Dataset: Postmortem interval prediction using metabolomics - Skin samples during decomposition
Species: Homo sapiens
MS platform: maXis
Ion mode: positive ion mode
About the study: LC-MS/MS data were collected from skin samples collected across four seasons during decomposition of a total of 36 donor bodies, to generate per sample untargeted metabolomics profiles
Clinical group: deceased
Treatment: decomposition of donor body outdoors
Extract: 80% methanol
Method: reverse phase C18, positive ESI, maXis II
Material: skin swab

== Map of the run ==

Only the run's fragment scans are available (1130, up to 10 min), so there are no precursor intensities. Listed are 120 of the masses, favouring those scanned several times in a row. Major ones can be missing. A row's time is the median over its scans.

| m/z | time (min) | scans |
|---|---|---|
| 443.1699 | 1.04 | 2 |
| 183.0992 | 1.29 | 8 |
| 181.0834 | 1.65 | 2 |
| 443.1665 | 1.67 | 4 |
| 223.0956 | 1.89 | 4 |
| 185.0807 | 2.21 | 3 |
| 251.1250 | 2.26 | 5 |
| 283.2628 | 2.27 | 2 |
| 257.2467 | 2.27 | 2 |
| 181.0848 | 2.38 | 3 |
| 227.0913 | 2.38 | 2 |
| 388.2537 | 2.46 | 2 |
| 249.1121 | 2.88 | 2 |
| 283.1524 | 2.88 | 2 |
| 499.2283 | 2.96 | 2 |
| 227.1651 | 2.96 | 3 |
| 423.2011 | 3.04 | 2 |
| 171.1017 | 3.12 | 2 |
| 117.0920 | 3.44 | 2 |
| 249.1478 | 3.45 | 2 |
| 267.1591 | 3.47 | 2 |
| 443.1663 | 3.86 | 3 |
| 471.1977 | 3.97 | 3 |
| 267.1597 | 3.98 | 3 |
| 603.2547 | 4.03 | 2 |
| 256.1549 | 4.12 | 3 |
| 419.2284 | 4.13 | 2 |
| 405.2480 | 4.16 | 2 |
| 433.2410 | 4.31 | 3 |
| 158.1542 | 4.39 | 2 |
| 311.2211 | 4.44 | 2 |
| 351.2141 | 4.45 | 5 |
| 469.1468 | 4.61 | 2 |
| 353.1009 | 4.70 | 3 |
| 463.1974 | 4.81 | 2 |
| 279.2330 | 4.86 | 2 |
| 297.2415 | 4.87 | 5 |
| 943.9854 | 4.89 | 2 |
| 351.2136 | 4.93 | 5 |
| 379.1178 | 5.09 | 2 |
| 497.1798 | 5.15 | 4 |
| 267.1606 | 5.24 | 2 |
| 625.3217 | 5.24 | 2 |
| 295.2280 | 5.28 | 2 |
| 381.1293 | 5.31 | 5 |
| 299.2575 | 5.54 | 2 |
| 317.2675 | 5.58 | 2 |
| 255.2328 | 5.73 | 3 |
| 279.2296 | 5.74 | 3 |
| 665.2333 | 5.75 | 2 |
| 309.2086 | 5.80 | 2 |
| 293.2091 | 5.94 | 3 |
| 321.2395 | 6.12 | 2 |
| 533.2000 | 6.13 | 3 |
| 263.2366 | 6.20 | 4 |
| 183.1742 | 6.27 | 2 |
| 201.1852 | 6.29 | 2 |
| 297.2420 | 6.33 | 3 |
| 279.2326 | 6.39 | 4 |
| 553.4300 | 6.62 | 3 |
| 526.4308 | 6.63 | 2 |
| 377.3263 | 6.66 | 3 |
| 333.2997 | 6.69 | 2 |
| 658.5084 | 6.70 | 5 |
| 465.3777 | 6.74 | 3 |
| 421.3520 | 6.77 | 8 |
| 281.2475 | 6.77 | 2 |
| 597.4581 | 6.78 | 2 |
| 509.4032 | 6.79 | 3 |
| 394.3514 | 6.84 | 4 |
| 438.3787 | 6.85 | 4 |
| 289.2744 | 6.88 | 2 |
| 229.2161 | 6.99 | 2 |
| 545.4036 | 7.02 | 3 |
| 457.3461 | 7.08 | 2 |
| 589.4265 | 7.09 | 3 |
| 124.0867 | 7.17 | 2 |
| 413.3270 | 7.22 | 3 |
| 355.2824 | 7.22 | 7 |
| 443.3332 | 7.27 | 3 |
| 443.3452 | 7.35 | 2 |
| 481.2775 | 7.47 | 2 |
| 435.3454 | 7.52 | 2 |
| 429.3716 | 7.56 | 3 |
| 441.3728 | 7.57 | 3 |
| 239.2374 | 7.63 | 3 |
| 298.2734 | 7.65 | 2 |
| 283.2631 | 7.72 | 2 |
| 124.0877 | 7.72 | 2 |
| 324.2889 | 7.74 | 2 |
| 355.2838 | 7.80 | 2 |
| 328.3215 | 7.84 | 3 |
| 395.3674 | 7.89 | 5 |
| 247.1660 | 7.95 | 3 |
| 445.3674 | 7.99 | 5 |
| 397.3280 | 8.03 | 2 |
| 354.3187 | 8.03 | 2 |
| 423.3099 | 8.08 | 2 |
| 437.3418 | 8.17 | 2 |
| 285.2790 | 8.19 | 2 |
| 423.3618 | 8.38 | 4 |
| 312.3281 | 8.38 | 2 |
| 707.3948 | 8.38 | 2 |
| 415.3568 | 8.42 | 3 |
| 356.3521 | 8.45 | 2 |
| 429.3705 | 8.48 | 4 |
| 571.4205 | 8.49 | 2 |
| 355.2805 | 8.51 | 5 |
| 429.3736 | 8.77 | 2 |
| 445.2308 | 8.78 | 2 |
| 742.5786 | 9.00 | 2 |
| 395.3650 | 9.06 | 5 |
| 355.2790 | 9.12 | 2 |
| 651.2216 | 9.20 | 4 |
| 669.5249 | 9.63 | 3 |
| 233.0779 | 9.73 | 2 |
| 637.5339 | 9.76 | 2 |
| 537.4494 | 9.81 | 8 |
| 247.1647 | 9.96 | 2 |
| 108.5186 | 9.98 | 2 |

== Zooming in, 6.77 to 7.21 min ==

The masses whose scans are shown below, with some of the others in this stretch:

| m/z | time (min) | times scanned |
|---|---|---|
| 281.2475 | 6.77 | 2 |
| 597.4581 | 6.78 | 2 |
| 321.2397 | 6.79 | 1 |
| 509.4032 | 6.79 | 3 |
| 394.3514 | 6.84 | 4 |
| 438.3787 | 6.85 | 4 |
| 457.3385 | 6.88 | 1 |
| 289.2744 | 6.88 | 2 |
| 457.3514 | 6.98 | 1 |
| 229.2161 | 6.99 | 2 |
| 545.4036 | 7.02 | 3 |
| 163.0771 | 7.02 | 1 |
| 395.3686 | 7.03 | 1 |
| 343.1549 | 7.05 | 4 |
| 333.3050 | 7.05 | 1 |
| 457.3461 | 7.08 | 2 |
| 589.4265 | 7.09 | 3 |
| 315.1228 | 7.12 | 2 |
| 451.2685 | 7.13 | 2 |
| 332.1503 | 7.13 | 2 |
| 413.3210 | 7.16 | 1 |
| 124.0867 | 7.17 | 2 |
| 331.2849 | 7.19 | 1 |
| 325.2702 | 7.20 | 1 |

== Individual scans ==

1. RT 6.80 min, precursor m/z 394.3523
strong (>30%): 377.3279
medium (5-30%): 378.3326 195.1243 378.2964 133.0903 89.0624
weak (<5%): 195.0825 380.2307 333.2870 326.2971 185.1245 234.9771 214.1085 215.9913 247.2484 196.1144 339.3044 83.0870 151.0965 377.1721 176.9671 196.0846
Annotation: C21H48NO5+; most likely C21H44O5 as [M+NH4]+. No structure assigned. Likely class: Organooxygen compounds. A better scan would help confirm this.
Fragment ions:
195.1243 C8H19O5+
377.3279 C21H45O5+ (loss of NH3)
Candidates for C21H44O5 [M+NH4]+, with the chance of each:
2-[2-[2-(2-tridecoxyethoxy)ethoxy]ethoxy]ethanol, CCCCCCCCCCCCCOCCOCCOCCOCCO (0.21)
2-[2-[2-[2-(11-methyldodecoxy)ethoxy]ethoxy]ethoxy]ethanol, CC(C)CCCCCCCCCCOCCOCCOCCOCCO (0.09)
CCCCCCCCCC(C)CCOCCOCCOCCOCCO (in silico) (0.03)
something else (0.67)

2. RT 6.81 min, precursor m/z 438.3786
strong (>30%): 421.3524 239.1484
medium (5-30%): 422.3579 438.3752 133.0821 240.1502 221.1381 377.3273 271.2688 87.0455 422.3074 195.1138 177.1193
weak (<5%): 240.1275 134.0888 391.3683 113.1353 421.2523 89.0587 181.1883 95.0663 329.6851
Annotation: C23H52NO6+; most likely C23H48O6 as [M+NH4]+. No structure assigned. A better scan would help confirm this.
Fragment ions:
87.0455 C4H7O2+
239.1484 C10H23O6+
377.3273 C21H45O5+ (loss of C2H7NO)
421.3524 C23H49O6+ (loss of NH3)
438.3752 C23H52NO6+ precursor
Candidates for C23H48O6 [M+NH4]+, with the chance of each:
2-[2-[2-[2-(2-tridecoxyethoxy)ethoxy]ethoxy]ethoxy]ethanol, CCCCCCCCCCCCCOCCOCCOCCOCCOCCO (0.10)
CC(C)CCCCCCCCCCOCCOCCOCCOCCOCCO (0.03)
something else (0.87)

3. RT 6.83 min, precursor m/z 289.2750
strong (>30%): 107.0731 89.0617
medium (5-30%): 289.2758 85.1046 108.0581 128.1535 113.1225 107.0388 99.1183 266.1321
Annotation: Ion formula C17H37O3+; adduct and structure open. A better scan would help confirm this. Some main peaks are unassigned, so the spectrum may be mixed.

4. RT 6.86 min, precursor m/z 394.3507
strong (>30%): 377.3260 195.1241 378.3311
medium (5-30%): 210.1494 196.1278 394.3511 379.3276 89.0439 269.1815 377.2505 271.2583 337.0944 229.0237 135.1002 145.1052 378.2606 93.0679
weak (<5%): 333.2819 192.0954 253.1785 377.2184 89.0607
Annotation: C21H48NO5+; most likely C21H44O5 as [M+NH4]+. No structure assigned. Likely class: Organooxygen compounds. A better scan would help confirm this.
Fragment ions:
135.1002 C6H15O3+
195.1241 C8H19O5+
377.3260 C21H45O5+ (loss of NH3)
394.3511 C21H48NO5+ precursor
Candidates for C21H44O5 [M+NH4]+, with the chance of each:
2-[2-[2-(2-tridecoxyethoxy)ethoxy]ethoxy]ethanol, CCCCCCCCCCCCCOCCOCCOCCOCCO (0.21)
2-[2-[2-[2-(11-methyldodecoxy)ethoxy]ethoxy]ethoxy]ethanol, CC(C)CCCCCCCCCCOCCOCCOCCOCCO (0.09)
CCCCCCCCCC(C)CCOCCOCCOCCOCCO (in silico) (0.03)
something else (0.67)

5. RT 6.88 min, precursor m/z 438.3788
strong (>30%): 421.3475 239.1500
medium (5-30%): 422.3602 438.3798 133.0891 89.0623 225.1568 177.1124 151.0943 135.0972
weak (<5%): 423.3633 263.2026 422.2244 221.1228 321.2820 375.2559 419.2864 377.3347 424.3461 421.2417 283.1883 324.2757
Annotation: Best ion formula, uncertain: C23H52NO6+. A better scan would help confirm this.

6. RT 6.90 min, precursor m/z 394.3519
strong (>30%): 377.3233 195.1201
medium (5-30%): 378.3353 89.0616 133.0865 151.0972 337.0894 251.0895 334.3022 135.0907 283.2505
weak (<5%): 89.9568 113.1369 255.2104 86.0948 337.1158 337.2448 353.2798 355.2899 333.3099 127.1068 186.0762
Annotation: C21H48NO5+; most likely C21H44O5 as [M+NH4]+. No structure assigned. A better scan would help confirm this.
Fragment ions:
151.0972 C6H15O4+
377.3233 C21H45O5+ (loss of NH3)

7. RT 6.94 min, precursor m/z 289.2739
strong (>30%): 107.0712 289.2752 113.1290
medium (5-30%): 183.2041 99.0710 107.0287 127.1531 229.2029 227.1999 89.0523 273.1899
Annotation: Ion formula C17H37O3+; adduct and structure open. A better scan would help confirm this.

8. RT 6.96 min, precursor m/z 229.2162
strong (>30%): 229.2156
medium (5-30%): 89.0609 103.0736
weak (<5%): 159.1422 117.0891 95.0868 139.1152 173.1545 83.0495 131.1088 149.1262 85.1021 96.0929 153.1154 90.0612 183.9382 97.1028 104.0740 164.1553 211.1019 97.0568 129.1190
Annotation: Best ion formula, uncertain: C14H29O2+.

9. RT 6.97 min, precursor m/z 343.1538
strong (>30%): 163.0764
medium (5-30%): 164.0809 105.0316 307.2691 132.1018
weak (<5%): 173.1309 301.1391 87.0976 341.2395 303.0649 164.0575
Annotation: Tentatively Di(propylene glycol) dibenzoate, CC(COCC(C)OC(=O)c1ccccc1)OC(=O)c1ccccc1 (C20H22O5, [M+H]+). A better scan would help confirm this.
Fragment ions:
163.0764 C10H11O2+
173.1309 C13H17+
Candidates for C20H22O5 [M+H]+, with the chance of each:
Di(propylene glycol) dibenzoate, CC(COCC(C)OC(=O)c1ccccc1)OC(=O)c1ccccc1 (0.59)
2-(2-benzoyloxypropoxy)propyl benzoate, CC(COC(=O)c1ccccc1)OCC(C)OC(=O)c1ccccc1 (0.08)
3-(3-benzoyloxypropoxy)propyl benzoate, O=C(OCCCOCCCOC(=O)c1ccccc1)c1ccccc1 (0.06)
something else (0.27)

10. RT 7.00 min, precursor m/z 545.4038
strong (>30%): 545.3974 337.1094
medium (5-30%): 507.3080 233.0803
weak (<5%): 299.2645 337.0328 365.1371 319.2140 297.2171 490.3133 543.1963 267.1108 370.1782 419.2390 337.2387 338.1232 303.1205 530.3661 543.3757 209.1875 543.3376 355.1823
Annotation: Best ion formula, uncertain: C28H58NaO8+. This ion alone may not settle the call.

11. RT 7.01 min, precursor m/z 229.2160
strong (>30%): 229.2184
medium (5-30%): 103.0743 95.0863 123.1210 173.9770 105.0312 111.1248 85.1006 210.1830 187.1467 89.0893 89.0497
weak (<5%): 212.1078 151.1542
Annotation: C14H29O2+; most likely C14H28O2 as [M+H]+. No structure assigned.

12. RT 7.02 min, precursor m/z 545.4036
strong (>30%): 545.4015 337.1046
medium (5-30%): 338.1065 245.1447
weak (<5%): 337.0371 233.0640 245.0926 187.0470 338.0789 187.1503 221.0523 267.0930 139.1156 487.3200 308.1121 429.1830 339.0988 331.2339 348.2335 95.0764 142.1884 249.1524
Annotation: Best ion formula, uncertain: C28H58NaO8+. This ion alone may not settle the call.

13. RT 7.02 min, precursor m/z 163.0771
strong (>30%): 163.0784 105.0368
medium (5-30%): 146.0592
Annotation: C7H15O2S+; most likely C7H14O2S as [M+H]+. No structure assigned.
Fragment ions:
105.0368 C4H9OS+ (loss of C3H6O)
163.0784 C7H15O2S+ precursor

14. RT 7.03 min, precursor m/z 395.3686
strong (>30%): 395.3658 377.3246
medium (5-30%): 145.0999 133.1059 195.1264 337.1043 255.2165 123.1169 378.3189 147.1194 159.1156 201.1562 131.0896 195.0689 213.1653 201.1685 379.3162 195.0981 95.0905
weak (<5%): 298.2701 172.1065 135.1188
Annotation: Best ion formula, uncertain: C29H47+. A better scan would help confirm this.

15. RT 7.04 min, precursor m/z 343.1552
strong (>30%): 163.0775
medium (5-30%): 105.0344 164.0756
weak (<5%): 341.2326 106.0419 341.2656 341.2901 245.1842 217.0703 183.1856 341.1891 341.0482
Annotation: Ion formula C20H23O5+; adduct and structure open. A better scan would help confirm this. Some main peaks are unassigned, so the spectrum may be mixed.

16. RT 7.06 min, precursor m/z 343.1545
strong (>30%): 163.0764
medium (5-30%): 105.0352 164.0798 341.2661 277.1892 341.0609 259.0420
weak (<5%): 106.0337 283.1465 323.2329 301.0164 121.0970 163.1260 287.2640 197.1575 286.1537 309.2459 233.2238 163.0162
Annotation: [M+H]+ of C20H22O5, probably Di(propylene glycol) dibenzoate, CC(COCC(C)OC(=O)c1ccccc1)OC(=O)c1ccccc1. A better scan would help confirm this.
Fragment ions:
105.0352 C7H5O+ benzoyl
163.0764 C10H11O2+ (piece *CC(C)OC(=O)c1ccccc1)
Candidates for C20H22O5 [M+H]+, with the chance of each:
Di(propylene glycol) dibenzoate, CC(COCC(C)OC(=O)c1ccccc1)OC(=O)c1ccccc1 (0.74)
2-(2-benzoyloxypropoxy)propyl benzoate, CC(COC(=O)c1ccccc1)OCC(C)OC(=O)c1ccccc1 (0.05)
something else (0.21)

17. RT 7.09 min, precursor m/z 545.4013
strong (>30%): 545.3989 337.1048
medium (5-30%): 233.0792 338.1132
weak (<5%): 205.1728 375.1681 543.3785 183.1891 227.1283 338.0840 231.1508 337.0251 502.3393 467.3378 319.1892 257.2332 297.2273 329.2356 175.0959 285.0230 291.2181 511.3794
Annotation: Best ion formula, uncertain: C28H58NaO8+. This ion alone may not settle the call.

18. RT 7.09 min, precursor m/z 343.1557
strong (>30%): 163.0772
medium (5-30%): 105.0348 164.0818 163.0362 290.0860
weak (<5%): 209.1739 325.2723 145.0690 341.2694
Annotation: [M+H]+ of C20H22O5, probably Di(propylene glycol) dibenzoate, CC(COCC(C)OC(=O)c1ccccc1)OC(=O)c1ccccc1. A better scan would help confirm this.
Fragment ions:
105.0348 C7H5O+ benzoyl
163.0772 C10H11O2+ (piece *CC(C)OC(=O)c1ccccc1)
Candidates for C20H22O5 [M+H]+, with the chance of each:
Di(propylene glycol) dibenzoate, CC(COCC(C)OC(=O)c1ccccc1)OC(=O)c1ccccc1 (0.73)
2-(2-benzoyloxypropoxy)propyl benzoate, CC(COC(=O)c1ccccc1)OCC(C)OC(=O)c1ccccc1 (0.05)
something else (0.22)

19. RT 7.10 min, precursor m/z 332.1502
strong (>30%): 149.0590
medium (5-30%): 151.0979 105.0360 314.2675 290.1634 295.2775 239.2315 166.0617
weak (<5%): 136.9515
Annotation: Best ion formula, uncertain: C18H22NO5+.
Fragment ions:
149.0590 C9H9O2+
151.0979 C6H15O4+

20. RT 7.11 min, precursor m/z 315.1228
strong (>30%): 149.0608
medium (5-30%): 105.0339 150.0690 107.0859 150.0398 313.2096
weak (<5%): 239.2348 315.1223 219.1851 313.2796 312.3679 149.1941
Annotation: Tentatively Diethylene glycol dibenzoate, O=C(OCCOCCOC(=O)c1ccccc1)c1ccccc1 (C18H18O5, [M+H]+). A better scan would help confirm this.
Fragment ions:
105.0339 C7H5O+
107.0859 C8H11+
149.0608 C9H9O2+
315.1223 C18H19O5+ precursor
Candidates for C18H18O5 [M+H]+, with the chance of each:
Diethylene glycol dibenzoate, O=C(OCCOCCOC(=O)c1ccccc1)c1ccccc1 (0.62)
something else (0.38)

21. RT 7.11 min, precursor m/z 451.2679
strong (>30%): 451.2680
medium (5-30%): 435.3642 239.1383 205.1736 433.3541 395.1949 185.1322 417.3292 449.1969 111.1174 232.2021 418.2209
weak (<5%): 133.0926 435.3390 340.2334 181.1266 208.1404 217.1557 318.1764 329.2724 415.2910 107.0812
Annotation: Best ion formula, uncertain: C23H40NaO7+. This ion alone may not settle the call.

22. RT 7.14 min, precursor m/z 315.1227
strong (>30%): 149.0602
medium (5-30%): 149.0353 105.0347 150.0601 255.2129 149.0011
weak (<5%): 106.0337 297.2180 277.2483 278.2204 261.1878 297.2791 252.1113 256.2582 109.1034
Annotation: [M+H]+ of C18H18O5, probably Diethylene glycol dibenzoate, O=C(OCCOCCOC(=O)c1ccccc1)c1ccccc1. A better scan would help confirm this.
Fragment ions:
105.0347 C7H5O+ benzoyl
149.0602 C9H9O2+ (piece *CCOC(=O)c1ccccc1)
Candidates for C18H18O5 [M+H]+, with the chance of each:
Diethylene glycol dibenzoate, O=C(OCCOCCOC(=O)c1ccccc1)c1ccccc1 (0.87)
something else (0.13)

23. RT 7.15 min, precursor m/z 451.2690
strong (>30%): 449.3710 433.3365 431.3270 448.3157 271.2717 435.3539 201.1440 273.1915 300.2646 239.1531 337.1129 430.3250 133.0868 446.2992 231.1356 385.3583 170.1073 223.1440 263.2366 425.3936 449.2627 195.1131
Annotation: Best ion formula, uncertain: C23H40NaO7+. This ion alone may not settle the call. Some main peaks are unassigned, so the spectrum may be mixed.

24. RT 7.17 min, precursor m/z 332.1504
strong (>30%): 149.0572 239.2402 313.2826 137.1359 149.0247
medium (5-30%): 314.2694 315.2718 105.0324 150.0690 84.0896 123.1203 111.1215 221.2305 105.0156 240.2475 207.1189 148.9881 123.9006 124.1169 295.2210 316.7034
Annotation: Ion formula C18H22NO5+; adduct and structure open. A better scan would help confirm this. Some main peaks are unassigned, so the spectrum may be mixed.

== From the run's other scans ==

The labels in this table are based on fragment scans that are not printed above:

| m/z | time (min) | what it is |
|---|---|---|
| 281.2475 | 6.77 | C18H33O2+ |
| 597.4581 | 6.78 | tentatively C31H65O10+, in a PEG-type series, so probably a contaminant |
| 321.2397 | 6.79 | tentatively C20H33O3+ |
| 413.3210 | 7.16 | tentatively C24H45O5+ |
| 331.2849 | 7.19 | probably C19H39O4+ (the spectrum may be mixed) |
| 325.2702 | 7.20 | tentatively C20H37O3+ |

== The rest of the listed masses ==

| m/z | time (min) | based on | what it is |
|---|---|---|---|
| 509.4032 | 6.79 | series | likely an ethoxylated polymer, in a series with steps of C2H4O |
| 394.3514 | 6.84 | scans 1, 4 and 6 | probably C21H44O5 [M+NH4]+ |
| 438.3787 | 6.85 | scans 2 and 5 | probably C23H48O6 [M+NH4]+ |
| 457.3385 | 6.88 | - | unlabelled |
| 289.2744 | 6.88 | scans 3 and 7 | probably C17H37O3+ (the spectrum may be mixed), in a PEG-type series, so probably a contaminant |
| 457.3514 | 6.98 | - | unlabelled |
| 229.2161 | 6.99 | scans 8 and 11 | probably C14H28O2 [M+H]+ |
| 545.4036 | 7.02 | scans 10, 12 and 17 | tentatively C28H58NaO8+ |
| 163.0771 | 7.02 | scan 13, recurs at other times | probably C7H14O2S [M+H]+ (perhaps background, or a peak's tail) |
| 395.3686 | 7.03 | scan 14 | tentatively C29H47+ |
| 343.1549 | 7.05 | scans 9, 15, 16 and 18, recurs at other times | likely Di(propylene glycol) dibenzoate, C20H22O5 [M+H]+, usually a lab contaminant (perhaps background, or a peak's tail) |
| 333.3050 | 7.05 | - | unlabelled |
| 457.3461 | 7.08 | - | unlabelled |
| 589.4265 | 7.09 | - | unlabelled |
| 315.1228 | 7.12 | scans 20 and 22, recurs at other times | likely Diethylene glycol dibenzoate, C18H18O5 [M+H]+, usually a lab contaminant (perhaps background, or a peak's tail) |
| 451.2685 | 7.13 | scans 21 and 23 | tentatively C23H40NaO7+ |
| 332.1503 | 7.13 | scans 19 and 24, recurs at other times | tentatively C18H22NO5+ (perhaps background, or a peak's tail) |
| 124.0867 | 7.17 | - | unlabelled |